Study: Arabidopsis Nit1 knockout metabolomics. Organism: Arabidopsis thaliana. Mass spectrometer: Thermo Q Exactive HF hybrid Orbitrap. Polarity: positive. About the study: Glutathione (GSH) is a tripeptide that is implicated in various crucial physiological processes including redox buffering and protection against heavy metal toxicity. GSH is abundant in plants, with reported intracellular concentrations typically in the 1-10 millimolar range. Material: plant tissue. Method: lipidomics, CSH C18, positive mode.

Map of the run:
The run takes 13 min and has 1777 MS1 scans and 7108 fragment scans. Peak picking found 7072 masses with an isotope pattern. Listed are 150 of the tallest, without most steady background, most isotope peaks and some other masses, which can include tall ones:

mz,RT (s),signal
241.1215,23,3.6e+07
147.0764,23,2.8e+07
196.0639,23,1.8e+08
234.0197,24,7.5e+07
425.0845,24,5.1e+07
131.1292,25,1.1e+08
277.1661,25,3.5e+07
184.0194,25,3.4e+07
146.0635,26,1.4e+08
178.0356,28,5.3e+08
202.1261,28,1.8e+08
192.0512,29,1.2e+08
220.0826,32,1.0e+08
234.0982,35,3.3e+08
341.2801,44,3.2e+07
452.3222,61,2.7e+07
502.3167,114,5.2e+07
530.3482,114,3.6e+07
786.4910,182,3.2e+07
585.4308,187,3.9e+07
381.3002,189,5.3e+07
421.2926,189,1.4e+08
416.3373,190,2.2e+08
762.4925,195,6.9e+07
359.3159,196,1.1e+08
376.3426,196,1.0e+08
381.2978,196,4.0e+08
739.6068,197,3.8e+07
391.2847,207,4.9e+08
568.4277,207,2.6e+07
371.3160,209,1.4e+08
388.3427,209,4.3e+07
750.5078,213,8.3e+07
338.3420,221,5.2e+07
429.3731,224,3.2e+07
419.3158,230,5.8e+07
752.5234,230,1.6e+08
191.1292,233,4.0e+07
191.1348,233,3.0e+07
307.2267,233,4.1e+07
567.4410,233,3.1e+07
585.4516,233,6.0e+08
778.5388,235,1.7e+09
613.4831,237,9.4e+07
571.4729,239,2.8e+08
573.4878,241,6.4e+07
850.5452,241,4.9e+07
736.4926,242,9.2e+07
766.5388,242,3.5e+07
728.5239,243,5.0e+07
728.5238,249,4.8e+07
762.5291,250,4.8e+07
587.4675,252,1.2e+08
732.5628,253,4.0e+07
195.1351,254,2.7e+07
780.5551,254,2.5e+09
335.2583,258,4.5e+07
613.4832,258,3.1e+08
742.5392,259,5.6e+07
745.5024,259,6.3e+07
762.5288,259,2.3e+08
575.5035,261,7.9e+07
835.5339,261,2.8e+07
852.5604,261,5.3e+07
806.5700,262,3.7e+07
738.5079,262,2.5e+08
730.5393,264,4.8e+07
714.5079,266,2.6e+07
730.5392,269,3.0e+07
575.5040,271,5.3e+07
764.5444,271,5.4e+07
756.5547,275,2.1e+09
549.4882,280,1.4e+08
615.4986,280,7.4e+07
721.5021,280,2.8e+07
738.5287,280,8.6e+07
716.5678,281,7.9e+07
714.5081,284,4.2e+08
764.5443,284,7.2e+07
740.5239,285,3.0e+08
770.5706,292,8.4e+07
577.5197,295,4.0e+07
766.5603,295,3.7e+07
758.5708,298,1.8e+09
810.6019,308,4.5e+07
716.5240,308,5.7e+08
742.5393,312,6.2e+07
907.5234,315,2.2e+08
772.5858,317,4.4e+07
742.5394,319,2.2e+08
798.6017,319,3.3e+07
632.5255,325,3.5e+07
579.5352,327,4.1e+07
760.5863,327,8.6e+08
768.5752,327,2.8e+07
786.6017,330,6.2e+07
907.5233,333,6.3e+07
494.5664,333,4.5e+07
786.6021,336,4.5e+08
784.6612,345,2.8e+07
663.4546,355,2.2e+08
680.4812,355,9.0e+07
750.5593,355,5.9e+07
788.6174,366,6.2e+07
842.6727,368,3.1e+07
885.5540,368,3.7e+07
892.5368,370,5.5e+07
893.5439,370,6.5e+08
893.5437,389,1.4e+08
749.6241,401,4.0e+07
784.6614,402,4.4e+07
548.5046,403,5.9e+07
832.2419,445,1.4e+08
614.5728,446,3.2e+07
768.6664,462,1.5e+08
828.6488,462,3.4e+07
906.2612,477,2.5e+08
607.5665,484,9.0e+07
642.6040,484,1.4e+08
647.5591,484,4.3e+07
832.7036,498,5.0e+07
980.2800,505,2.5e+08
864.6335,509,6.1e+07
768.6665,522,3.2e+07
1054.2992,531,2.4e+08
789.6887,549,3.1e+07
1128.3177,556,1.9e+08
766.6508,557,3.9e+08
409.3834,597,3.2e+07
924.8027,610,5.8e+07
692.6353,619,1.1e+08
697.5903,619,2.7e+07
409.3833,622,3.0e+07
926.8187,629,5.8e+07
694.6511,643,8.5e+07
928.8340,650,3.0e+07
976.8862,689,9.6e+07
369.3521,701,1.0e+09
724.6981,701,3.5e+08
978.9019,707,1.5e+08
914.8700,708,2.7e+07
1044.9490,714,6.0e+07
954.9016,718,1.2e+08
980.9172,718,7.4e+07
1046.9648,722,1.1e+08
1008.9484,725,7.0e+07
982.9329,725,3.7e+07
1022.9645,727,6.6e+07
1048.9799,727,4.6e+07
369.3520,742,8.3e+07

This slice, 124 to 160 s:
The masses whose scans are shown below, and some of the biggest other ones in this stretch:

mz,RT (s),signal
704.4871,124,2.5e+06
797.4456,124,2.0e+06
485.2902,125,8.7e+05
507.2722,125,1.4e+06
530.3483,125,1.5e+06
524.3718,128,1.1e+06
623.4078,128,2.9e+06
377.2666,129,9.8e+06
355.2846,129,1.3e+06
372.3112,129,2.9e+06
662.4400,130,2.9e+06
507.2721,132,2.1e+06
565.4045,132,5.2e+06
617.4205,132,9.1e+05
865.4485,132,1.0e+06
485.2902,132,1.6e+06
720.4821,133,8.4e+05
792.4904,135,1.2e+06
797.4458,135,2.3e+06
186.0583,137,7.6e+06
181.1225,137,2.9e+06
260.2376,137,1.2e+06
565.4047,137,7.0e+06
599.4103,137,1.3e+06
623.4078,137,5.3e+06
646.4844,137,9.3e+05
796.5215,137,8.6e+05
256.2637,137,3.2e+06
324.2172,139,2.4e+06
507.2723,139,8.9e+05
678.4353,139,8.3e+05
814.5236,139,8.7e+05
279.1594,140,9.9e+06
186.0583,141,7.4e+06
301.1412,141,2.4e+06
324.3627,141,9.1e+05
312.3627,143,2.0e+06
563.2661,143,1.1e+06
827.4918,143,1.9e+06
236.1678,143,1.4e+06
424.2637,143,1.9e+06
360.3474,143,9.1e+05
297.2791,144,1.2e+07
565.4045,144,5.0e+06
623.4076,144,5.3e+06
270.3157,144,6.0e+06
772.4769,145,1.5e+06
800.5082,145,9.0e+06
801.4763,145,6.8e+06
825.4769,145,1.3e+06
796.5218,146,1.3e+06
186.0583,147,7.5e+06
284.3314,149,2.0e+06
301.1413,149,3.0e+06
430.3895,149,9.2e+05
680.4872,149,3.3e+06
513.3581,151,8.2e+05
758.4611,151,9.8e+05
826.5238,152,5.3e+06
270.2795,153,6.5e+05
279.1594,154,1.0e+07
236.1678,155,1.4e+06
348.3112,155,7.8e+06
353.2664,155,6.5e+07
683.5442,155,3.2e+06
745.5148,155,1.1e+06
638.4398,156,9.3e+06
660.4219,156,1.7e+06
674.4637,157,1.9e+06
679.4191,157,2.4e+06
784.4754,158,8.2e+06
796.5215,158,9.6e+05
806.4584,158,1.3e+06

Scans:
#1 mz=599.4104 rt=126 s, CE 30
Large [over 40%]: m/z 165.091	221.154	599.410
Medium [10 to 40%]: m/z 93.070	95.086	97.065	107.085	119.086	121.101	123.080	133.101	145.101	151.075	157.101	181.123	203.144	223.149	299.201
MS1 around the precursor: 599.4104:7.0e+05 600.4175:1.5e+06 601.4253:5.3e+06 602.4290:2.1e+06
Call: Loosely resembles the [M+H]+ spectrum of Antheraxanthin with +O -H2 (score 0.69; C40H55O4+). Low-mass fragments fit 157.101 C12H13+, 151.075 C9H11O2+, 145.101 C11H13+, 133.101 C10H13+, 123.080 C8H11O+, 119.086 C9H11+, 107.085 C8H11+, 97.065 C6H9O+, 95.086 C7H11+, 93.070 C7H9+.

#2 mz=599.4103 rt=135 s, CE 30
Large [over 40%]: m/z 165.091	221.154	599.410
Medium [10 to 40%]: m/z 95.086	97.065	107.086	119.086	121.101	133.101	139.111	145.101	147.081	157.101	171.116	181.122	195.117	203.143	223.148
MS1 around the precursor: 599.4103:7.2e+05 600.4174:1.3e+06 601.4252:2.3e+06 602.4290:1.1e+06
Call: Low-mass fragments fit 157.101 C12H13+, 145.101 C11H13+, 139.111 C9H15O+, 133.101 C10H13+, 119.086 C9H11+, 107.086 C8H11+, 97.065 C6H9O+, 95.086 C7H11+.

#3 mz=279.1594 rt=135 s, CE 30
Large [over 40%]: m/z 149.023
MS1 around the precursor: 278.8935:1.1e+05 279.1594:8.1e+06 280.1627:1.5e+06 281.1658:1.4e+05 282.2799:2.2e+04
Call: Tentatively Dibutyl phthalate, CCCCOC(=O)c1ccccc1C(=O)OCCCC or a related isomer (C16H22O4, [M+H]+). Likely class: Benzene and substituted derivatives.
Ranked candidates for C16H22O4 [M+H]+:
Dibutyl phthalate, CCCCOC(=O)c1ccccc1C(=O)OCCCC, p=0.44
Diisobutyl phthalate, CC(C)COC(=O)c1ccccc1C(=O)OCC(C)C, p=0.07
Octyl hydrogen phthalate, CCCCCCCCOC(=O)c1ccccc1C(=O)O, p=0.05
other, p=0.44
Annotated peaks:
149.023 C8H5O3+ (C8H18O lost)

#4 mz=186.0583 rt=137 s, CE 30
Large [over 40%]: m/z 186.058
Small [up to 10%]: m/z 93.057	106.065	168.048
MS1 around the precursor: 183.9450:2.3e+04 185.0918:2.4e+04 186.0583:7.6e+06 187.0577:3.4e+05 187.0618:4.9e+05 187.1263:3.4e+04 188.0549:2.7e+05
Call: Best ion formula, uncertain: C8H12NO2S+. This spectrum alone may not be enough to confirm it.
Annotated peaks:
186.058 precursor
168.048 C8H10NOS+ (H2O lost)
106.065 C7H8N+ (CH4O2S lost)
93.057 C6H7N+•

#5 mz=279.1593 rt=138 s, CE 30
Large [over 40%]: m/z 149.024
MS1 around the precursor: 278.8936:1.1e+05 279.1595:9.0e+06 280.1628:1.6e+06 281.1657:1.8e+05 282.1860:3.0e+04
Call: Tentatively Dibutyl phthalate, CCCCOC(=O)c1ccccc1C(=O)OCCCC or a related isomer (C16H22O4, [M+H]+). Likely class: Benzene and substituted derivatives.
Ranked candidates for C16H22O4 [M+H]+:
Dibutyl phthalate, CCCCOC(=O)c1ccccc1C(=O)OCCCC, p=0.44
Diisobutyl phthalate, CC(C)COC(=O)c1ccccc1C(=O)OCC(C)C, p=0.07
Octyl hydrogen phthalate, CCCCCCCCOC(=O)c1ccccc1C(=O)O, p=0.05
other, p=0.44
Annotated peaks:
149.024 C8H5O3+ (C8H18O lost)

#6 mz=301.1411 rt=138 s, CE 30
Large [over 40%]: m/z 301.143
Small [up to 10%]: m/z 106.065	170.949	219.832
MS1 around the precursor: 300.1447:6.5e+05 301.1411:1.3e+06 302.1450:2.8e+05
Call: The ion is C16H22NaO4+. Another ion of the same compound would help confirm this.

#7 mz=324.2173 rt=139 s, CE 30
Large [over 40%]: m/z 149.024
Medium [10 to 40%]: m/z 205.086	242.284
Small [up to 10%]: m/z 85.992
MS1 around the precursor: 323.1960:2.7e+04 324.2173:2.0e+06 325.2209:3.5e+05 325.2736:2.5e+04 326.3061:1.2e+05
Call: The ion is C18H30NO4+. This scan alone may not settle the call.
Annotated peaks:
149.024 C8H5O3+

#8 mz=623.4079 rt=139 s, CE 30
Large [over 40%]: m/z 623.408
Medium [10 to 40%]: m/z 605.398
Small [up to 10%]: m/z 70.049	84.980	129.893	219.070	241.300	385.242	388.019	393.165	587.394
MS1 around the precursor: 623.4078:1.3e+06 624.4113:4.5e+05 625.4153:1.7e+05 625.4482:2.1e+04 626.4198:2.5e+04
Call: Best ion formula, uncertain: C40H56NaO4+. This scan alone may not settle the call.
Annotated peaks:
623.408 precursor
605.398 C40H54NaO3+ (H2O lost)

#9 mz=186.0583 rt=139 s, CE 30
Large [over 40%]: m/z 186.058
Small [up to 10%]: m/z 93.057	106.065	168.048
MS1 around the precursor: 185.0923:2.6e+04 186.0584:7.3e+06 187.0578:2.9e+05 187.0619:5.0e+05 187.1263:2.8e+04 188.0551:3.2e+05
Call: Best ion formula, uncertain: C8H12NO2S+. This spectrum alone may not be enough to confirm it.
Annotated peaks:
186.058 precursor
168.048 C8H10NOS+ (H2O lost)
106.065 C7H8N+ (CH4O2S lost)
93.057 C6H7N+•

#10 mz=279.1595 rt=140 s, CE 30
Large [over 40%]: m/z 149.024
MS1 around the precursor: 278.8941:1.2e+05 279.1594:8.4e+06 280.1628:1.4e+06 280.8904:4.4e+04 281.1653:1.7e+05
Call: Tentatively Dibutyl phthalate, CCCCOC(=O)c1ccccc1C(=O)OCCCC or a related isomer (C16H22O4, [M+H]+). Likely class: Benzene and substituted derivatives.
Ranked candidates for C16H22O4 [M+H]+:
Dibutyl phthalate, CCCCOC(=O)c1ccccc1C(=O)OCCCC, p=0.44
Diisobutyl phthalate, CC(C)COC(=O)c1ccccc1C(=O)OCC(C)C, p=0.05
Octyl hydrogen phthalate, CCCCCCCCOC(=O)c1ccccc1C(=O)O, p=0.04
other, p=0.47
Annotated peaks:
149.024 C8H5O3+ (C8H18O lost)

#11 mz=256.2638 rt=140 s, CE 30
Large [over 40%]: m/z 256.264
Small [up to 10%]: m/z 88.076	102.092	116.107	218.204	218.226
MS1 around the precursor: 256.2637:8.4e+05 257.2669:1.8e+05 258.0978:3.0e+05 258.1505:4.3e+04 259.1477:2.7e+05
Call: Likely Palmitamide, CCCCCCCCCCCCCCCC(N)=O or a close isomer (C16H33NO, [M+H]+).
Ranked candidates for C16H33NO [M+H]+:
Palmitamide, CCCCCCCCCCCCCCCC(N)=O, p=0.32
other, p=0.68
Annotated peaks:
256.264 precursor
116.107 C6H14NO+ (C10H20 lost)
102.092 C5H12NO+ (C11H22 lost)
88.076 C4H10NO+ (C12H24 lost)

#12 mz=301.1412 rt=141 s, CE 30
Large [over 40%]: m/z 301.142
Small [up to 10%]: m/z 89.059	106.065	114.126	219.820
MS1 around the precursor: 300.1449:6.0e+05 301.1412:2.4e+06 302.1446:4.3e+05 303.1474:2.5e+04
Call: The ion is C16H22NaO4+. Another ion of the same compound would help confirm this.

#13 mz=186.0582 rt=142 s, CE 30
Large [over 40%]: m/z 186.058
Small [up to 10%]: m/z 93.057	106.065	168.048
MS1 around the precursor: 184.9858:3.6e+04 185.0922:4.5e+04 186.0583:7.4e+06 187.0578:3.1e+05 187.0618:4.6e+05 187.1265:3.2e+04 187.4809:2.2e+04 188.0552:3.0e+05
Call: Best ion formula, uncertain: C8H12NO2S+. This spectrum alone may not be enough to confirm it.
Annotated peaks:
186.058 precursor
168.048 C8H10NOS+ (H2O lost)
106.065 C7H8N+ (CH4O2S lost)
93.057 C6H7N+•

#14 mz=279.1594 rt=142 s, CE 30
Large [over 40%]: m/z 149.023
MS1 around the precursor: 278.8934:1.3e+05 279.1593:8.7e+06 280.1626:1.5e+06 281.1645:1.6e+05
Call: Tentatively Dibutyl phthalate, CCCCOC(=O)c1ccccc1C(=O)OCCCC or a related isomer (C16H22O4, [M+H]+).
Ranked candidates for C16H22O4 [M+H]+:
Dibutyl phthalate, CCCCOC(=O)c1ccccc1C(=O)OCCCC, p=0.44
Octyl hydrogen phthalate, CCCCCCCCOC(=O)c1ccccc1C(=O)O, p=0.05
Diisobutyl phthalate, CC(C)COC(=O)c1ccccc1C(=O)OCC(C)C, p=0.05
other, p=0.46
Annotated peaks:
149.023 C8H5O3+ (C8H18O lost)

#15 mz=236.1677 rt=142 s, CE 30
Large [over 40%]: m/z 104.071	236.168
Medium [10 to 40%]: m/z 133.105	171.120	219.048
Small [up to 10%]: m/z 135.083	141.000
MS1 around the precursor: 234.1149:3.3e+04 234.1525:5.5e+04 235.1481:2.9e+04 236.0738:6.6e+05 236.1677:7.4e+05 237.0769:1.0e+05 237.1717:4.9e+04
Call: Candidate ion formulas, none certain: C11H26NO2S+, score 0.33. Low-mass fragments fit 104.071 C4H10NO2+.

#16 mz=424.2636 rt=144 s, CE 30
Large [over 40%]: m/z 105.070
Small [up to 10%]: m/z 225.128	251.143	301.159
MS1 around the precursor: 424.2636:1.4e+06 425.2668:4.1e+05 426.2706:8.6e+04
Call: The ion is C30H34NO+.
Ranked candidates for C30H30O [M+NH4]+:
2,4,5-tris(1-phenylethyl)phenol, CC(c1ccccc1)c1cc(C(C)c2ccccc2)c(C(C)c2ccccc2)cc1O, p=0.23
2,3,6-tris(1-phenylethyl)phenol, CC(c1ccccc1)c1ccc(C(C)c2ccccc2)c(C(C)c2ccccc2)c1O, p=0.14
2,4,6-tris(1-phenylethyl)phenol, CC(c1ccccc1)c1cc(C(C)c2ccccc2)c(O)c(C(C)c2ccccc2)c1, p=0.08
2,3,5-tris(1-phenylethyl)phenol, CC(c1ccccc1)c1cc(O)c(C(C)c2ccccc2)c(C(C)c2ccccc2)c1, p=0.05
3,4,5-tris(1-phenylethyl)phenol, CC(c1ccccc1)c1cc(O)cc(C(C)c2ccccc2)c1C(C)c1ccccc1, p=0.04
other, p=0.46
Annotated peaks:
301.159 C22H21O+ (C8H13N lost)
225.128 C16H17O+ (C14H17N lost)
105.070 C8H9+

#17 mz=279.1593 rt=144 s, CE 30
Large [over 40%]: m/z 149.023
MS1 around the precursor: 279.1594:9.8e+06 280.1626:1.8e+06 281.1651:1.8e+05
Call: Tentatively Dibutyl phthalate, CCCCOC(=O)c1ccccc1C(=O)OCCCC or a related isomer (C16H22O4, [M+H]+). Likely class: Benzene and substituted derivatives.
Ranked candidates for C16H22O4 [M+H]+:
Dibutyl phthalate, CCCCOC(=O)c1ccccc1C(=O)OCCCC, p=0.44
Diisobutyl phthalate, CC(C)COC(=O)c1ccccc1C(=O)OCC(C)C, p=0.06
Octyl hydrogen phthalate, CCCCCCCCOC(=O)c1ccccc1C(=O)O, p=0.06
other, p=0.44
Annotated peaks:
149.023 C8H5O3+ (C8H18O lost)

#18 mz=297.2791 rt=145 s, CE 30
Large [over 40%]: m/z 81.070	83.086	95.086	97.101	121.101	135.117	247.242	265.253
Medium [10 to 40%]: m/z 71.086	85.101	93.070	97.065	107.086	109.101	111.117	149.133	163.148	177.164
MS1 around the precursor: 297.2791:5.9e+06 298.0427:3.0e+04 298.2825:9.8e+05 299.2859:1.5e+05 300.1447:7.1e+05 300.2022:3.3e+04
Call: Ion C19H37O2+, likely [M+H]+ of C19H36O2; structure open. Likely class: Fatty Acyls.
Annotated peaks:
265.253 C18H33O+ (CH4O lost)
247.242 C18H31+
163.148 C12H19+
149.133 C11H17+
135.117 C10H15+
111.117 C8H15+ (C11H22O2 lost)
109.101 C8H13+ (C11H24O2 lost)
107.086 C8H11+
97.101 C7H13+
97.065 C6H9O+
95.086 C7H11+
93.070 C7H9+
85.101 C6H13+
83.086 C6H11+
81.070 C6H9+
71.086 C5H11+

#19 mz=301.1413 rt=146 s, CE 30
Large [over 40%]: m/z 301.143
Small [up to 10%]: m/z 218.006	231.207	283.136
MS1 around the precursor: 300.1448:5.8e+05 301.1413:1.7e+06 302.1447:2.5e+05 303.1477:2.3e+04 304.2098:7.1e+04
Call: The ion is C16H22NaO4+. Another ion of the same compound would help confirm this.

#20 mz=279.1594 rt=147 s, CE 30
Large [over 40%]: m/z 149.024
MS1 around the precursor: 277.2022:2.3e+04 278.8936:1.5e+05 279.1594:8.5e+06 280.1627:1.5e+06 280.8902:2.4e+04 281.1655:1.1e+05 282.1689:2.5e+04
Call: Tentatively Dibutyl phthalate, CCCCOC(=O)c1ccccc1C(=O)OCCCC or a related isomer (C16H22O4, [M+H]+). Likely class: Benzene and substituted derivatives.
Ranked candidates for C16H22O4 [M+H]+:
Dibutyl phthalate, CCCCOC(=O)c1ccccc1C(=O)OCCCC, p=0.44
Diisobutyl phthalate, CC(C)COC(=O)c1ccccc1C(=O)OCC(C)C, p=0.05
Octyl hydrogen phthalate, CCCCCCCCOC(=O)c1ccccc1C(=O)O, p=0.04
other, p=0.47
Annotated peaks:
149.024 C8H5O3+ (C8H18O lost)

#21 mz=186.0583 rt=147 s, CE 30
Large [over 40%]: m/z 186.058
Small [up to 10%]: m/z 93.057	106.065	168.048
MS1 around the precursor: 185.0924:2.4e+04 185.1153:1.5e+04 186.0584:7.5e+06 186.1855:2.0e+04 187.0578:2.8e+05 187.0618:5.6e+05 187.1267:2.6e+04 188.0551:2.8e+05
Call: Best ion formula, uncertain: C8H12NO2S+. This spectrum alone may not be enough to confirm it.
Annotated peaks:
186.058 precursor
168.048 C8H10NOS+ (H2O lost)
106.065 C7H8N+ (CH4O2S lost)
93.057 C6H7N+•

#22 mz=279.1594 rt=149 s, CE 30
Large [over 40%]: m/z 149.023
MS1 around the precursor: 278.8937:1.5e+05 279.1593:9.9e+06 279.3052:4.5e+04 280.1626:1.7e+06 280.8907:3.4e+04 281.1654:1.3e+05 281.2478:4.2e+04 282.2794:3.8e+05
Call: Ion C16H23O4+, likely [M+H]+ of C16H22O4; structure open. Likely class: Benzene and substituted derivatives.
Ranked candidates for C16H22O4 [M+H]+:
Dibutyl phthalate, CCCCOC(=O)c1ccccc1C(=O)OCCCC, p=0.44
Diisobutyl phthalate, CC(C)COC(=O)c1ccccc1C(=O)OCC(C)C, p=0.04
Octyl hydrogen phthalate, CCCCCCCCOC(=O)c1ccccc1C(=O)O, p=0.04
other, p=0.48
Annotated peaks:
149.023 C8H5O3+ (C8H18O lost)

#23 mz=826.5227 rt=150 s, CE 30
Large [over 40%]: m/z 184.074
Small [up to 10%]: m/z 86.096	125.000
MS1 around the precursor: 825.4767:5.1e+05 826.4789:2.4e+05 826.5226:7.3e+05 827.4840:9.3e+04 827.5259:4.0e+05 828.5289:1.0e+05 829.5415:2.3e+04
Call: Best ion formula, uncertain: C44H77NO11P+. Likely class: Glycerophospholipids. Another ion of the same compound would help confirm this.
Annotated peaks:
184.074 C5H15NO4P+
125.000 C2H6O4P+
86.096 C5H12N+

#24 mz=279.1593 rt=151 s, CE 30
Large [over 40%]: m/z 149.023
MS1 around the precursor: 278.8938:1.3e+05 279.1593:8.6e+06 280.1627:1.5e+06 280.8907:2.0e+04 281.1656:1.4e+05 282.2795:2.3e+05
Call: Ion C16H23O4+, likely [M+H]+ of C16H22O4; structure open. Likely class: Benzene and substituted derivatives.
Ranked candidates for C16H22O4 [M+H]+:
Dibutyl phthalate, CCCCOC(=O)c1ccccc1C(=O)OCCCC, p=0.39
Octyl hydrogen phthalate, CCCCCCCCOC(=O)c1ccccc1C(=O)O, p=0.03
Diisobutyl phthalate, CC(C)COC(=O)c1ccccc1C(=O)OCC(C)C, p=0.03
other, p=0.55
Annotated peaks:
149.023 C8H5O3+ (C8H18O lost)

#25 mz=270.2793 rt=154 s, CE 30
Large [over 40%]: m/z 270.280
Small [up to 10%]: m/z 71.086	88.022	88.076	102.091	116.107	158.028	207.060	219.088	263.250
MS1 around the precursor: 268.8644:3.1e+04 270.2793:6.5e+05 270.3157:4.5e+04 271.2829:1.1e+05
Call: The ion is C17H36NO+.
Ranked candidates for C17H35NO [M+H]+:
Heptadecanamide, CCCCCCCCCCCCCCCCC(N)=O, p=0.11
Capsi-amide, CC(=O)NCCCCCCCCCCCCC(C)C, p=0.05
other, p=0.84
Annotated peaks:
270.280 precursor
116.107 C6H14NO+ (C11H22 lost)
102.091 C5H12NO+ (C12H24 lost)
88.076 C4H10NO+ (C13H26 lost)
71.086 C5H11+ (C12H25NO lost)

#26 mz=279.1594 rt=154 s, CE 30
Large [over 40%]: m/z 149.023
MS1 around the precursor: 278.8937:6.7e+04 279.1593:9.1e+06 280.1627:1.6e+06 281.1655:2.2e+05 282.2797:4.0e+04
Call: Tentatively Dibutyl phthalate, CCCCOC(=O)c1ccccc1C(=O)OCCCC or a related isomer (C16H22O4, [M+H]+). Likely class: Benzene and substituted derivatives.
Ranked candidates for C16H22O4 [M+H]+:
Dibutyl phthalate, CCCCOC(=O)c1ccccc1C(=O)OCCCC, p=0.44
Diisobutyl phthalate, CC(C)COC(=O)c1ccccc1C(=O)OCC(C)C, p=0.06
Octyl hydrogen phthalate, CCCCCCCCOC(=O)c1ccccc1C(=O)O, p=0.05
other, p=0.45
Annotated peaks:
149.023 C8H5O3+ (C8H18O lost)

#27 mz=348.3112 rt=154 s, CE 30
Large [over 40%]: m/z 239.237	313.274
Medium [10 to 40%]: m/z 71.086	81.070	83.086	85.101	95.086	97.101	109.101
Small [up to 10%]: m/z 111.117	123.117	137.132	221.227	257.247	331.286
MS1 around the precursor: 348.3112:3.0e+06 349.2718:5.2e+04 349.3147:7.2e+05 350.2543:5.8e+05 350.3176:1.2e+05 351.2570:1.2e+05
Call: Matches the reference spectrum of MG 16:0: C19H38O4, ion [M+NH4]+.
Annotated peaks:
331.286 C19H39O4+ (NH3 lost)
313.274 C19H37O3+ (H2O + NH3 lost)
257.247 C16H33O2+ (C3H9NO2 lost)
239.237 C16H31O+
221.227 C16H29+
137.132 C10H17+
123.117 C9H15+
109.101 C8H13+
97.101 C7H13+
95.086 C7H11+
85.101 C6H13+
83.086 C6H11+
81.070 C6H9+
71.086 C5H11+

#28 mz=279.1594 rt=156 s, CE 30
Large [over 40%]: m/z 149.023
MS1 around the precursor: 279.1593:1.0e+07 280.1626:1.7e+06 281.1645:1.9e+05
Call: Tentatively Dibutyl phthalate, CCCCOC(=O)c1ccccc1C(=O)OCCCC or a related isomer (C16H22O4, [M+H]+). Likely class: Benzene and substituted derivatives.
Ranked candidates for C16H22O4 [M+H]+:
Dibutyl phthalate, CCCCOC(=O)c1ccccc1C(=O)OCCCC, p=0.44
Diisobutyl phthalate, CC(C)COC(=O)c1ccccc1C(=O)OCC(C)C, p=0.06
Octyl hydrogen phthalate, CCCCCCCCOC(=O)c1ccccc1C(=O)O, p=0.05
other, p=0.45
Annotated peaks:
149.023 C8H5O3+ (C8H18O lost)

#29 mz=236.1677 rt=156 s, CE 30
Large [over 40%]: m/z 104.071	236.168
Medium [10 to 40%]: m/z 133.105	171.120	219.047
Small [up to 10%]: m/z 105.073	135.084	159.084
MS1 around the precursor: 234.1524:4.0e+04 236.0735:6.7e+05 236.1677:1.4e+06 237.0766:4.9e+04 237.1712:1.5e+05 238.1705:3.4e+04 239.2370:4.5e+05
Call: Candidate ion formulas, none certain: C11H26NO2S+, score 0.66. Under C11H26NO2S+: fragments: 171.120 C10H19S+, 135.084 C6H15OS+, 133.105 C7H17S+, 104.071 C4H10NO2+.

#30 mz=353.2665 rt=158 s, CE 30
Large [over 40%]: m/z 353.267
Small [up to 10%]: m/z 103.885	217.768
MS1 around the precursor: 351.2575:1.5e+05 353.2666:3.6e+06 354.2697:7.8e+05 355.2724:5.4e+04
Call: Appears at about the same time as scan 27, and together they fit one molecule, C19H38O4, as [M+NH4]+ there and [M+Na]+ here. So this ion is probably C19H38NaO4+.

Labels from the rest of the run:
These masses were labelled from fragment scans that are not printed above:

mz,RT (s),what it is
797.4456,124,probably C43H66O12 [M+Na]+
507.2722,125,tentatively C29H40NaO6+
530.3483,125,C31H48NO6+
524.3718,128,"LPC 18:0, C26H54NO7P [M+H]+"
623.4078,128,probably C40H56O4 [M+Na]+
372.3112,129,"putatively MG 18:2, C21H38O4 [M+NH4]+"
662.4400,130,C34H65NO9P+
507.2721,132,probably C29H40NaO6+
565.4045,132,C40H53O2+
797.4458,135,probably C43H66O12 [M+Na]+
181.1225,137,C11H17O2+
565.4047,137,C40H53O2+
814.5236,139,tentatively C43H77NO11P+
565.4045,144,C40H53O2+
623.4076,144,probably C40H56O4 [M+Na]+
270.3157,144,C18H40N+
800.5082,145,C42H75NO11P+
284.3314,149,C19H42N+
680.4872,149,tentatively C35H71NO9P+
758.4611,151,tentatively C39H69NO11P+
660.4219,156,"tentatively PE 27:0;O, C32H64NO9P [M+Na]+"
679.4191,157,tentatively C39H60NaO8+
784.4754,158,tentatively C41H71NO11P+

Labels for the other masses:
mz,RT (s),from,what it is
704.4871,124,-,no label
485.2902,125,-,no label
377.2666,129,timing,probably [M+Na]+ of the molecule that gives 372.3112 (putatively MG 18:2)
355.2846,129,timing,probably [M+H]+ of the molecule that gives 372.3112 (putatively MG 18:2)
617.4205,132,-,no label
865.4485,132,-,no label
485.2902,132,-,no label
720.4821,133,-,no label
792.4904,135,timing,probably [M+NH4]+ of the molecule that gives 797.4458 (C43H66O12)
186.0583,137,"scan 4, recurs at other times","tentatively C8H12NO2S+ (perhaps background, or a peak's tail)"
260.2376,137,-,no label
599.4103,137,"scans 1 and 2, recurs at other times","no label (perhaps background, or a peak's tail)"
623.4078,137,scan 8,tentatively C40H56NaO4+
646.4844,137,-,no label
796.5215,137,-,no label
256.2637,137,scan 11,"likely Palmitamide or an isomer, C16H33NO [M+H]+, usually a lab contaminant"
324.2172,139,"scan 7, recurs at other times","probably C18H30NO4+ (perhaps background, or a peak's tail)"
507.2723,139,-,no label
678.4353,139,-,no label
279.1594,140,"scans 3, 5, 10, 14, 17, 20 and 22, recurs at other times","tentatively Dibutyl phthalate or an isomer, C16H22O4 [M+H]+, usually a lab contaminant (perhaps background, or a peak's tail)"
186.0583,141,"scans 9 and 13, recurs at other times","tentatively C8H12NO2S+ (perhaps background, or a peak's tail)"
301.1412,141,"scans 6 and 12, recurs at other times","probably C16H22NaO4+ (perhaps background, or a peak's tail)"
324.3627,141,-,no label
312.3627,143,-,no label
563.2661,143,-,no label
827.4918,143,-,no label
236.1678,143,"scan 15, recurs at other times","no label (perhaps background, or a peak's tail)"
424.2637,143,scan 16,C30H34NO+
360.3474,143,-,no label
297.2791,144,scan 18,probably C19H36O2 [M+H]+
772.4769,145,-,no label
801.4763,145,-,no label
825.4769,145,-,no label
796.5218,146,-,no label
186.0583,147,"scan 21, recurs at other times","tentatively C8H12NO2S+ (perhaps background, or a peak's tail)"
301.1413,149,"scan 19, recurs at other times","probably C16H22NaO4+ (perhaps background, or a peak's tail)"
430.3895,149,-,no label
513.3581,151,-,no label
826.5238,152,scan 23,tentatively C44H77NO11P+
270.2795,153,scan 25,C17H36NO+
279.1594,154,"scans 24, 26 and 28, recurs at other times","tentatively Dibutyl phthalate or an isomer, C16H22O4 [M+H]+, usually a lab contaminant (perhaps background, or a peak's tail)"
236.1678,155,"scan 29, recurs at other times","no label (perhaps background, or a peak's tail)"
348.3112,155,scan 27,"putatively MG 16:0, C19H38O4 [M+NH4]+"
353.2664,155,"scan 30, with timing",probably [M+Na]+ of the molecule that gives 348.3112 (putatively MG 16:0)
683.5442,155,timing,probably [2M+Na]+ of the molecule that gives 348.3112 (putatively MG 16:0)
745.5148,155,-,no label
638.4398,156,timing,probably [M+H]+ of the molecule that gives 660.4219 (tentatively PE 27:0;O)
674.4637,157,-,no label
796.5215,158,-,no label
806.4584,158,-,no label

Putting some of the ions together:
- At 129 s, 3 masses probably come from one molecule, putatively MG 18:2 (C21H38O4): 372.3112 [M+NH4]+, 355.2846 [M+H]+ and 377.2666 [M+Na]+.
- At 135 s, 2 masses probably come from one molecule, C43H66O12: 797.4458 [M+Na]+ and 792.4904 [M+NH4]+.
- At 155 s, 3 masses probably come from one molecule, putatively MG 16:0 (C19H38O4): 348.3112 [M+NH4]+, 353.2664 [M+Na]+ and 683.5442 [2M+Na]+.
- At 156 s, 2 masses probably come from one molecule, tentatively PE 27:0;O (C32H64NO9P): 660.4219 [M+Na]+ and 638.4398 [M+H]+.